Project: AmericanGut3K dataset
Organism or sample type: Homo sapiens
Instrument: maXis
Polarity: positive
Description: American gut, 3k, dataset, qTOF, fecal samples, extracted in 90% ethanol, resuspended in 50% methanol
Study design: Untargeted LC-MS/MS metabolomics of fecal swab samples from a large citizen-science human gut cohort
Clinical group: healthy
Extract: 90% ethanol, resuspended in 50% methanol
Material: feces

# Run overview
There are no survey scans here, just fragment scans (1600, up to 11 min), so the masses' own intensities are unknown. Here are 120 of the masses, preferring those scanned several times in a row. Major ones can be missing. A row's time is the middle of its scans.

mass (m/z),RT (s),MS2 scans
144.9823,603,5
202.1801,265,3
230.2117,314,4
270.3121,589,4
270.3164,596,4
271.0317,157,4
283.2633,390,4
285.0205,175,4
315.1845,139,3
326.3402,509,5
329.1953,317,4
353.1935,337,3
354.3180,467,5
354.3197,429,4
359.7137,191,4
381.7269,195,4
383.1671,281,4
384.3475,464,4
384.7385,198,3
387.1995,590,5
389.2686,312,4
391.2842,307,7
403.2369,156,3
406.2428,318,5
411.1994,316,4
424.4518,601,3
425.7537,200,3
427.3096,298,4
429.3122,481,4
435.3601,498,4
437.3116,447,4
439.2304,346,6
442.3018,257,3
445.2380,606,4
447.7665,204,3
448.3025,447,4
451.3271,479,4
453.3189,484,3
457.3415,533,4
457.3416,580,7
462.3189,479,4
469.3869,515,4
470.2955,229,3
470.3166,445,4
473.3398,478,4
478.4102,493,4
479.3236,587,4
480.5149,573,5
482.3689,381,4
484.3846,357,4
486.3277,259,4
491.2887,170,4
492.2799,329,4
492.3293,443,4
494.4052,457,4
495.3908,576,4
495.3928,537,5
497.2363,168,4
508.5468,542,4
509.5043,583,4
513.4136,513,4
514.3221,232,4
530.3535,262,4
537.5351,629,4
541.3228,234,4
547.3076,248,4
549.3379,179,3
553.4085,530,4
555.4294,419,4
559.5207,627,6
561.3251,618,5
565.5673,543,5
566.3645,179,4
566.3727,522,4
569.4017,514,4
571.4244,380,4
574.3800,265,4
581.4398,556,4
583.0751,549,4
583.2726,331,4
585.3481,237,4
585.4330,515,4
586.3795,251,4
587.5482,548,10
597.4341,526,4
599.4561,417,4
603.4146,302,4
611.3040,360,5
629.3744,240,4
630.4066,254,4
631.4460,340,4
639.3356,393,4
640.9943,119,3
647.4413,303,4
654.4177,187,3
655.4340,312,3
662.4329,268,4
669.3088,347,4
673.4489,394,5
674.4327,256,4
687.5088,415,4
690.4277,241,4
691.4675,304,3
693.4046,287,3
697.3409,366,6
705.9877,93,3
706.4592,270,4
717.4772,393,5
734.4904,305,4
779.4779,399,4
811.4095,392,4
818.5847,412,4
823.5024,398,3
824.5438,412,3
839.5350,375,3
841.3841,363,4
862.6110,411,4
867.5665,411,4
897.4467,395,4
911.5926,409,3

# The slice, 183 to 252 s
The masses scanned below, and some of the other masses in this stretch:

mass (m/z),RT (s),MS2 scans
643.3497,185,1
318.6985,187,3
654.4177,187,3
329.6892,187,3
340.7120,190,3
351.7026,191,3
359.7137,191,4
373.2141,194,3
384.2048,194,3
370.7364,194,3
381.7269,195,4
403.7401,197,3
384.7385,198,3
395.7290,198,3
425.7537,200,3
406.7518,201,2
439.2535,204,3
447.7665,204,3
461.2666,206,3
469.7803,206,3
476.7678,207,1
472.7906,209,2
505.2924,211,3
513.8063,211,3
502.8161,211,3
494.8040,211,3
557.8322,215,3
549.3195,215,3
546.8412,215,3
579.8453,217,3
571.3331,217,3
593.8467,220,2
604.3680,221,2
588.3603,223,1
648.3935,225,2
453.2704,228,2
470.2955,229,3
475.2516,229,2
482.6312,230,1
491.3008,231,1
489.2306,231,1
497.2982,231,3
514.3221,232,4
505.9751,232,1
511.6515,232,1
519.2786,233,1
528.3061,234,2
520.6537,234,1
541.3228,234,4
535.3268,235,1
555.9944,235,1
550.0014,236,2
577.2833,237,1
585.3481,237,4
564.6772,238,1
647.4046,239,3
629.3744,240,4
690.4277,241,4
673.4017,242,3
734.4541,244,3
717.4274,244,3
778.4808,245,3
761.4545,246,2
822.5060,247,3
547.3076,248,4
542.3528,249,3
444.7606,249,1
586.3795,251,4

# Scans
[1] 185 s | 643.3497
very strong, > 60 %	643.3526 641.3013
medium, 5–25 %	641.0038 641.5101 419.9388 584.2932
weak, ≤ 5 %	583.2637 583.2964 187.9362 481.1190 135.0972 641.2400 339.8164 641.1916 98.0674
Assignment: Ion formula probably C27H56NaO15+. This ion alone may not settle the call.

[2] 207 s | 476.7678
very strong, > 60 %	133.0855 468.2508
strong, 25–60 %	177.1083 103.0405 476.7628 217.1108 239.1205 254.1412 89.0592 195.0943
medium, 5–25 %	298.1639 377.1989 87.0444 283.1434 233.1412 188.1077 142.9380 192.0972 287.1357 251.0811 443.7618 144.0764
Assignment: Fragments with one fitting formula: 89.0592 C4H9O2+, 87.0444 C4H7O2+. Often a marker: 89.0592 (polyethylene glycol unit); isomers are possible. No formula scored well. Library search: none.

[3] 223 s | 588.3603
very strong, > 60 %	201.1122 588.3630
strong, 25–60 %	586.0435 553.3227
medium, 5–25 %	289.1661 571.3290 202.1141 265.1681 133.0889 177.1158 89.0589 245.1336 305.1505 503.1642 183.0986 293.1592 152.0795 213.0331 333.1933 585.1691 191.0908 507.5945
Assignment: Mass differences fit H2O + NH3 to 553.3227. Fragments with one fitting formula: 89.0589 C4H9O2+. No formula scored well. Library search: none.

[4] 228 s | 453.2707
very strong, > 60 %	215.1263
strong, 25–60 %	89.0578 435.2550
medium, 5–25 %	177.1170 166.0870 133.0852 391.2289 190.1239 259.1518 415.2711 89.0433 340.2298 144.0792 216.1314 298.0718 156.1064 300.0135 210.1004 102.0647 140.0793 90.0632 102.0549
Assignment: Ion formula probably C21H41O10+. This scan alone may not settle the call. (p = 0.72).
Peak assignments:
259.1518 = C13H23O5+
215.1263 = C11H19O4+
133.0852 = C6H13O3+
Possible structures for C21H40O10 [M+H]+ (probability):
0.13 O=C(O)CCCCCCCC(=O)OCCOCCOCCOCCOCCOCCO (in silico)
0.87 something else

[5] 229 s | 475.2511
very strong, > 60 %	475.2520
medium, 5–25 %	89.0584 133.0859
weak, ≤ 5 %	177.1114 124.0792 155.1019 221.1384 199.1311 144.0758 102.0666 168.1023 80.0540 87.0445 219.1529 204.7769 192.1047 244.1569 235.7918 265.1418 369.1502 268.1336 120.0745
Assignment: Fragments with one fitting formula: 144.0758 C5H10N3O2+, 133.0859 C6H13O3+, 87.0445 C4H7O2+. Often a marker: 133.0859 (polyethylene glycol unit); isomers are possible. No formula scored well. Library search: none.

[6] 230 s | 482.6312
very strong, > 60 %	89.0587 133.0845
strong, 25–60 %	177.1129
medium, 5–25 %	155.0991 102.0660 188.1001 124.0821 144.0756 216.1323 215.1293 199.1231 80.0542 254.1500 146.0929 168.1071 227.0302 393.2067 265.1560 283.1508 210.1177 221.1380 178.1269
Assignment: Fragments with one fitting formula: 144.0756 C5H10N3O2+, 89.0587 C4H9O2+. Often a marker: 89.0587 (polyethylene glycol unit); isomers are possible. No formula scored well. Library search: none.

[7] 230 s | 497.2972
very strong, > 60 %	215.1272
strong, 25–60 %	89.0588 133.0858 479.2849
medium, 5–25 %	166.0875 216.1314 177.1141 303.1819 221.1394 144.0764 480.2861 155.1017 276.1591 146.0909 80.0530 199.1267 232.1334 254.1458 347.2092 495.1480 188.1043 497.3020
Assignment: Mass differences fit H2O to 479.2849. Fragments with one fitting formula: 89.0588 C4H9O2+. Often a marker: 89.0588 (polyethylene glycol unit); isomers are possible. No formula scored well. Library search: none.

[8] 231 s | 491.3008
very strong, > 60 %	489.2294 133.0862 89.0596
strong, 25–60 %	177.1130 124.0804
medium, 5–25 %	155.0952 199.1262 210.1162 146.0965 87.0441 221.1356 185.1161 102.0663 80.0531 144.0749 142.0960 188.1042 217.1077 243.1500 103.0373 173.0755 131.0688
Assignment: Ion formula probably C28H43O7+. This scan alone may not settle the call.

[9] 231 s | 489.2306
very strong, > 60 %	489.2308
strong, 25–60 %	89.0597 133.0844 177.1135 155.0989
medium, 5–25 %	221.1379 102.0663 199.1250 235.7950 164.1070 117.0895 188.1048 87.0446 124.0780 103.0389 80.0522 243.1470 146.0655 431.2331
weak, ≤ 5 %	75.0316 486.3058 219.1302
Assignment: Ion formula probably C19H33N6O9+. This spectrum alone may not be enough to confirm it. (p = 0.62).
Peak assignments:
489.2308 = precursor
177.1135 = C9H13N4+
164.1070 = C10H14NO+
103.0389 = C4H7O3+
102.0663 = C3H8N3O+
89.0597 = C4H9O2+
87.0446 = C4H7O2+
Possible structures for C19H32N6O9 [M+H]+ (probability):
0.06 CCC(C)C(NC(=O)C(CC(N)=O)NC(=O)C(CCC(=O)O)NC(=O)C(N)CC(N)=O)C(=O)O
0.04 CC(C)CC(NC(=O)C(CC(N)=O)NC(=O)C(CCC(=O)O)NC(=O)C(N)CC(N)=O)C(=O)O (in silico)
0.90 something else

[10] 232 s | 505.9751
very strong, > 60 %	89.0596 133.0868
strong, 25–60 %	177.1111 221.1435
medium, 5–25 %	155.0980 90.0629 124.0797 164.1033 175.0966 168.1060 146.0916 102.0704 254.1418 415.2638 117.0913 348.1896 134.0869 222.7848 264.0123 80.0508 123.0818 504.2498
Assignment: Fragments with one fitting formula: 146.0916 C5H12N3O2+, 117.0913 C6H13O2+, 89.0596 C4H9O2+. Often a marker: 89.0596 (polyethylene glycol unit); isomers are possible. No formula scored well. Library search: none.

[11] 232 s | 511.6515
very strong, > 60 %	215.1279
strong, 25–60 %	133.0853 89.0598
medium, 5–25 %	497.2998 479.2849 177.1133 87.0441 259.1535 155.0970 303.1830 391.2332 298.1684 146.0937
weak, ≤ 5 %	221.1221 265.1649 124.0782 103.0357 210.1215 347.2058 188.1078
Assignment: Fragments with one fitting formula: 89.0598 C4H9O2+, 87.0441 C4H7O2+. Often a marker: 89.0598 (polyethylene glycol unit); isomers are possible. No formula scored well. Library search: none.

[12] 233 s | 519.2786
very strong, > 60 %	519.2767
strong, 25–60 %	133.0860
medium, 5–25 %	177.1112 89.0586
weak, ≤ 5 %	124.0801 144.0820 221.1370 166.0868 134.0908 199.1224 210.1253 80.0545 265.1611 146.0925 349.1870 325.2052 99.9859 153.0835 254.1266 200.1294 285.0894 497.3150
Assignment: C25H43O11+; most likely C25H42O11 as [M+H]+. No structure assigned. This scan alone may not settle the call. (p = 0.71).
Peak assignments:
519.2767 = precursor
349.1870 = C16H29O8+
285.0894 = C20H13O2+
221.1370 = C10H21O5+
177.1112 = C8H17O4+
133.0860 = C6H13O3+
89.0586 = C4H9O2+
Possible structures for C25H42O11 [M+H]+ (probability):
0.17 O=Cc1ccc(OCCOCCOCCOCCOCCOCCOCCOCCOCCO)cc1
0.83 something else

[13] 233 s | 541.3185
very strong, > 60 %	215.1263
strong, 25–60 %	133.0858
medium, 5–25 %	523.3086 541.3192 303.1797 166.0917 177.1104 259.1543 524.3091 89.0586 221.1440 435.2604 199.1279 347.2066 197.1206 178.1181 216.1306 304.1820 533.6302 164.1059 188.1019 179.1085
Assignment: Ion formula probably C25H49O12+. (p = 0.71).
Peak assignments:
541.3192 = precursor
523.3086 = C25H47O11+ (loss of H2O)
435.2604 = C21H39O9+
347.2066 = C17H31O7+
303.1797 = C15H27O6+
259.1543 = C13H23O5+
215.1263 = C11H19O4+
133.0858 = C6H13O3+
89.0586 = C4H9O2+
Possible structures for C25H48O12 [M+H]+ (probability):
0.17 O=C(O)CCCCCCCC(=O)OCCOCCOCCOCCOCCOCCOCCOCCO (in silico)
0.83 something else

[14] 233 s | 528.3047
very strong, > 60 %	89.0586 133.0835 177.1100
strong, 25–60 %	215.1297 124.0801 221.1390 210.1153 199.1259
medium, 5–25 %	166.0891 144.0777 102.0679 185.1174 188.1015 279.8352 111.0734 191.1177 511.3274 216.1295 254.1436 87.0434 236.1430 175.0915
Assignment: Fragments with one fitting formula: 89.0586 C4H9O2+, 87.0434 C4H7O2+. Often a marker: 89.0586 (polyethylene glycol unit); isomers are possible. No formula scored well. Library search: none.

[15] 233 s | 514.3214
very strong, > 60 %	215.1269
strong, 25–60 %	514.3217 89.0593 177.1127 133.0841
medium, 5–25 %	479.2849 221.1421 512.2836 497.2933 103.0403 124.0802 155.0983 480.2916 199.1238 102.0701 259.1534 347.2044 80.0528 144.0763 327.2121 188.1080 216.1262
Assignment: C23H48NO11+; most likely C23H44O11 as [M+NH4]+. No structure assigned. (p = 0.88).
Peak assignments:
514.3217 = precursor
497.2933 = C23H45O11+ (loss of NH3)
479.2849 = C23H43O10+ (loss of H2O + NH3)
259.1534 = C13H23O5+
215.1269 = C11H19O4+
177.1127 = C8H17O4+
89.0593 = C4H9O2+
Possible structures for C23H44O11 [M+NH4]+ (probability):
0.18 O=C(O)CCCCCCCC(=O)OCCOCCOCCOCCOCCOCCOCCO (in silico)
0.82 something else

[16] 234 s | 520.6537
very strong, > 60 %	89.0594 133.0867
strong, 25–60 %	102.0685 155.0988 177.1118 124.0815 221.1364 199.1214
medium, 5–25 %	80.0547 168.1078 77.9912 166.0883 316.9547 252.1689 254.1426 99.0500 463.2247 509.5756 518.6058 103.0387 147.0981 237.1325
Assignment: Fragments with one fitting formula: 133.0867 C6H13O3+, 103.0387 C4H7O3+, 89.0594 C4H9O2+. Often a marker: 133.0867 (polyethylene glycol unit), 89.0594 (polyethylene glycol unit); isomers are possible. No formula scored well. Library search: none.

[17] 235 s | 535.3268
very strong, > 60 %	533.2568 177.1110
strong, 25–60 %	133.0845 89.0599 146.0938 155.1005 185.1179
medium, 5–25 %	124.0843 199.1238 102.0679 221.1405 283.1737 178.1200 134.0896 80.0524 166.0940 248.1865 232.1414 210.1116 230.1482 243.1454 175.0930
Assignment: Ion formula probably C30H47O8+. This scan alone may not settle the call.

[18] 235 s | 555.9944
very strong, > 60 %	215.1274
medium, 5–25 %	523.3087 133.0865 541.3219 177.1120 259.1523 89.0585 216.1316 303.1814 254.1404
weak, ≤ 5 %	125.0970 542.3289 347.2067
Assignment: Fragments with one fitting formula: 133.0865 C6H13O3+, 89.0585 C4H9O2+. Often a marker: 133.0865 (polyethylene glycol unit); isomers are possible. No formula scored well. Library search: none.

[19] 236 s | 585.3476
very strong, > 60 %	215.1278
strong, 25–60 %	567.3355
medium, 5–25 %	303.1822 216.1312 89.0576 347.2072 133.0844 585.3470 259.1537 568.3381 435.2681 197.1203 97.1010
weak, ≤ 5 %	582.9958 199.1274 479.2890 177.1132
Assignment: C27H53O13+; most likely C27H52O13 as [M+H]+. No structure assigned. This scan alone may not settle the call. (p = 0.77).
Peak assignments:
585.3470 = precursor
567.3355 = C27H51O12+ (loss of H2O)
347.2072 = C17H31O7+
259.1537 = C13H23O5+
215.1278 = C11H19O4+
97.1010 = C7H13+
Possible structures for C27H52O13 [M+H]+ (probability):
0.35 C#CCOCCOCCOCCOCCOCCOCCOCCOCCOCCOCCOCCOCCO
0.65 something else

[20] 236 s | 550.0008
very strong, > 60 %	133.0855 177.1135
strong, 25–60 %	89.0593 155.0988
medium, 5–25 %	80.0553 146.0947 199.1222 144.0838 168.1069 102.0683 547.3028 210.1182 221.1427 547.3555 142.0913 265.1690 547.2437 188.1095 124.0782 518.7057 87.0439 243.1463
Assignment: Fragments with one fitting formula: 89.0593 C4H9O2+, 87.0439 C4H7O2+. Often a marker: 89.0593 (polyethylene glycol unit); isomers are possible. No formula scored well. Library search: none.

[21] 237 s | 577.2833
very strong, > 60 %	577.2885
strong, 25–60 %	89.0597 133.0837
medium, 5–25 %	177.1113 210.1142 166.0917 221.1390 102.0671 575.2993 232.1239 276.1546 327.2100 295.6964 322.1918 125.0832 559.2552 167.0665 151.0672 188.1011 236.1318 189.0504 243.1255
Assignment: Fragments with one fitting formula: 89.0597 C4H9O2+. Often a marker: 89.0597 (polyethylene glycol unit); isomers are possible. No formula scored well. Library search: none.

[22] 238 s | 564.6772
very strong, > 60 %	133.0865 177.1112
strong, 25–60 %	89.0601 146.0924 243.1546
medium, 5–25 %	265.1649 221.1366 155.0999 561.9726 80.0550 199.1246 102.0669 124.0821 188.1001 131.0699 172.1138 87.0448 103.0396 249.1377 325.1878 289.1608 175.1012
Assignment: Fragments with one fitting formula: 133.0865 C6H13O3+, 103.0396 C4H7O3+, 89.0601 C4H9O2+, 87.0448 C4H7O2+. Often a marker: 133.0865 (polyethylene glycol unit), 89.0601 (polyethylene glycol unit); isomers are possible. No formula scored well. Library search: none.

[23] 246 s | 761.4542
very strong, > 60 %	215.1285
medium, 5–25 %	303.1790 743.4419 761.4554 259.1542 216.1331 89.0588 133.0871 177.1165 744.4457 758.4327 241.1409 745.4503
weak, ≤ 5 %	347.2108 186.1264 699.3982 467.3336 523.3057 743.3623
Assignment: C35H69O17+; most likely C35H68O17 as [M+H]+. No structure assigned. This scan alone may not settle the call. (p = 0.83).
Peak assignments:
761.4554 = precursor
743.4419 = C35H67O16+ (loss of H2O)
303.1790 = C15H27O6+
259.1542 = C13H23O5+
215.1285 = C11H19O4+
89.0588 = C4H9O2+
Possible structures for C35H68O17 [M+H]+ (probability):
0.15 O=C(O)CCCCCCCC(=O)OCCOCCOCCOCCOCCOCCOCCOCCOCCOCCOCCOCCOCCO (in silico)
0.85 something else

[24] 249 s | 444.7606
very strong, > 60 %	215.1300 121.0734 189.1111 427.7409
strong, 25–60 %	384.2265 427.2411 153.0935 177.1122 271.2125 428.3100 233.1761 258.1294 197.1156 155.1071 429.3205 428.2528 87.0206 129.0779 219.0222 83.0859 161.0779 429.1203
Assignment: Fragments with one fitting formula: 155.1071 C9H15O2+, 83.0859 C6H11+. No formula scored well. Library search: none.

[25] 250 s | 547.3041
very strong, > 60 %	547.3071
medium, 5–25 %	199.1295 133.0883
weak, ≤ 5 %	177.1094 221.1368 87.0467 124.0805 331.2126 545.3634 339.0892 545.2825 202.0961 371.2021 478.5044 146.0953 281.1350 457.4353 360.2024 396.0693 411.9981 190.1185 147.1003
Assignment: Ion formula probably C26H47N2O8S+. This ion alone may not settle the call.

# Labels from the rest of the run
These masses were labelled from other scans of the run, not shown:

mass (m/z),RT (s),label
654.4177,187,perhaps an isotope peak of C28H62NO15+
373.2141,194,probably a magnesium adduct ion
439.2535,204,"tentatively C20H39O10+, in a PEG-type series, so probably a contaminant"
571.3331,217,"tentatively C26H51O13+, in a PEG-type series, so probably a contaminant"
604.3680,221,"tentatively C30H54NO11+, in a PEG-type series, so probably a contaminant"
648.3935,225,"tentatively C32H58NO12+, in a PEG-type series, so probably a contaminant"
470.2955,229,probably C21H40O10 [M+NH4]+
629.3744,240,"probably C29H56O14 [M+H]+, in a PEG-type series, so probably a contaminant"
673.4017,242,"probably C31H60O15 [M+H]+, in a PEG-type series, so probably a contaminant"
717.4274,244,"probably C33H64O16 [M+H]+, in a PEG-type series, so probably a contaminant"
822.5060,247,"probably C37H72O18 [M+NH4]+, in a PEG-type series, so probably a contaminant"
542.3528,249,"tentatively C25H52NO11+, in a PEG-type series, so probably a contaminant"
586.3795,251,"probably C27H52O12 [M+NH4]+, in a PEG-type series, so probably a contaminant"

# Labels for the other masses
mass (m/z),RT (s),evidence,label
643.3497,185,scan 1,tentatively C27H56NaO15+
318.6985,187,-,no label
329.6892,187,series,"likely a PEG-type polymer or detergent, one of a series 44.026 Da apart in neutral mass"
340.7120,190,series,"likely a PEG-type polymer or detergent, one of a series 44.026 Da apart in neutral mass"
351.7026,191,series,"likely a PEG-type polymer or detergent, one of a series 44.026 Da apart in neutral mass"
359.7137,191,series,"likely a PEG-type polymer or detergent, one of a series 44.026 Da apart in neutral mass"
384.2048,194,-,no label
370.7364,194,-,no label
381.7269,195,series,"likely a PEG-type polymer or detergent, one of a series 44.026 Da apart in neutral mass"
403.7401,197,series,"likely a PEG-type polymer or detergent, one of a series 44.026 Da apart in neutral mass"
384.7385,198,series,"likely a PEG-type polymer or detergent, one of a series 44.026 Da apart in neutral mass"
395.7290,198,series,"likely a PEG-type polymer or detergent, one of a series 44.026 Da apart in neutral mass"
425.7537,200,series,"likely a PEG-type polymer or detergent, one of a series 44.026 Da apart in neutral mass"
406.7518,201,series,"likely a PEG-type polymer or detergent, one of a series 44.026 Da apart in neutral mass"
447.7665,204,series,"likely a PEG-type polymer or detergent, one of a series 44.026 Da apart in neutral mass"
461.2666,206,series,"likely a PEG-type polymer or detergent, one of a series 44.026 Da apart in neutral mass"
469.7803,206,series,"likely a PEG-type polymer or detergent, one of a series 44.026 Da apart in neutral mass"
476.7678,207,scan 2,no label
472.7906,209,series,"likely a PEG-type polymer or detergent, one of a series 44.026 Da apart in neutral mass"
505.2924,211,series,"likely a PEG-type polymer or detergent, one of a series 44.026 Da apart in neutral mass"
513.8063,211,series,"likely a PEG-type polymer or detergent, one of a series 44.026 Da apart in neutral mass"
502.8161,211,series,"likely a PEG-type polymer or detergent, one of a series 44.026 Da apart in neutral mass"
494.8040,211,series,"likely a PEG-type polymer or detergent, one of a series 44.026 Da apart in neutral mass"
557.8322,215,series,"likely a PEG-type polymer or detergent, one of a series 44.026 Da apart in neutral mass"
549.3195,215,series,"likely a PEG-type polymer or detergent, one of a series 44.026 Da apart in neutral mass"
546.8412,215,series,"likely a PEG-type polymer or detergent, one of a series 44.026 Da apart in neutral mass"
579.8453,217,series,"likely a PEG-type polymer or detergent, one of a series 44.026 Da apart in neutral mass"
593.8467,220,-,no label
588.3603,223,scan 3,no label
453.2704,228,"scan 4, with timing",probably [M+H]+ of the molecule that gives 470.2955 (C21H40O10)
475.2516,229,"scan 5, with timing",probably [M+Na]+ of the molecule that gives 470.2955 (C21H40O10)
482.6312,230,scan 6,no label
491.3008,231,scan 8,"tentatively C28H43O7+, in a PEG-type series, so probably a contaminant"
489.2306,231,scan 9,tentatively C19H33N6O9+
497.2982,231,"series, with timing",probably [M+H]+ of the molecule that gives 514.3221 (C23H44O11)
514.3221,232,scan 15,probably C23H44O11 [M+NH4]+
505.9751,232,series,"likely a PEG-type polymer or detergent, one of a series 44.026 Da apart in neutral mass"
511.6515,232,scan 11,no label
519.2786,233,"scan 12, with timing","probably C25H42O11 [M+H]+, though it may just be [M+Na]+ of the molecule that gives 514.3221 (C23H44O11)"
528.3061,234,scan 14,no label
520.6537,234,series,"likely a PEG-type polymer or detergent, one of a series 44.026 Da apart in neutral mass"
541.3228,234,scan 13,"tentatively C25H49O12+, in a PEG-type series, so probably a contaminant"
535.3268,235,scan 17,"tentatively C30H47O8+, in a PEG-type series, so probably a contaminant"
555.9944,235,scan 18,no label
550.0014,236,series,"likely a PEG-type polymer or detergent, one of a series 44.026 Da apart in neutral mass"
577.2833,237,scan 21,no label
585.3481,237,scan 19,"probably C27H52O13 [M+H]+, in a PEG-type series, so probably a contaminant"
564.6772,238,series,"likely a PEG-type polymer or detergent, one of a series 44.026 Da apart in neutral mass"
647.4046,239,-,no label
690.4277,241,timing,"probably [M+NH4]+ of the molecule that gives 673.4017 (C31H60O15), in a PEG-type series, so probably a contaminant"
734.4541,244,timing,"probably [M+NH4]+ of the molecule that gives 717.4274 (C33H64O16), in a PEG-type series, so probably a contaminant"
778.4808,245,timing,"probably [M+NH4]+ of the molecule that gives 761.4545 (C35H68O17), in a PEG-type series, so probably a contaminant"
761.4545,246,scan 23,"probably C35H68O17 [M+H]+, in a PEG-type series, so probably a contaminant"
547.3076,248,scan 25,tentatively C26H47N2O8S+
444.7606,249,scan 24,no label

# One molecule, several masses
- At 229 s, 3 masses probably come from one molecule, C21H40O10: 470.2955 [M+NH4]+, 453.2704 [M+H]+ and 475.2516 [M+Na]+.
- At 232 s, 2 masses probably come from one molecule, C23H44O11: 514.3221 [M+NH4]+ and 497.2982 [M+H]+.
- At 242 s, 2 masses probably come from one molecule, C31H60O15, in a PEG-type series, so probably a contaminant: 673.4017 [M+H]+ and 690.4277 [M+NH4]+.
- At 244 s, 2 masses probably come from one molecule, C33H64O16, in a PEG-type series, so probably a contaminant: 717.4274 [M+H]+ and 734.4541 [M+NH4]+.
- At 246 s, 2 masses probably come from one molecule, C35H68O17, in a PEG-type series, so probably a contaminant: 761.4545 [M+H]+ and 778.4808 [M+NH4]+.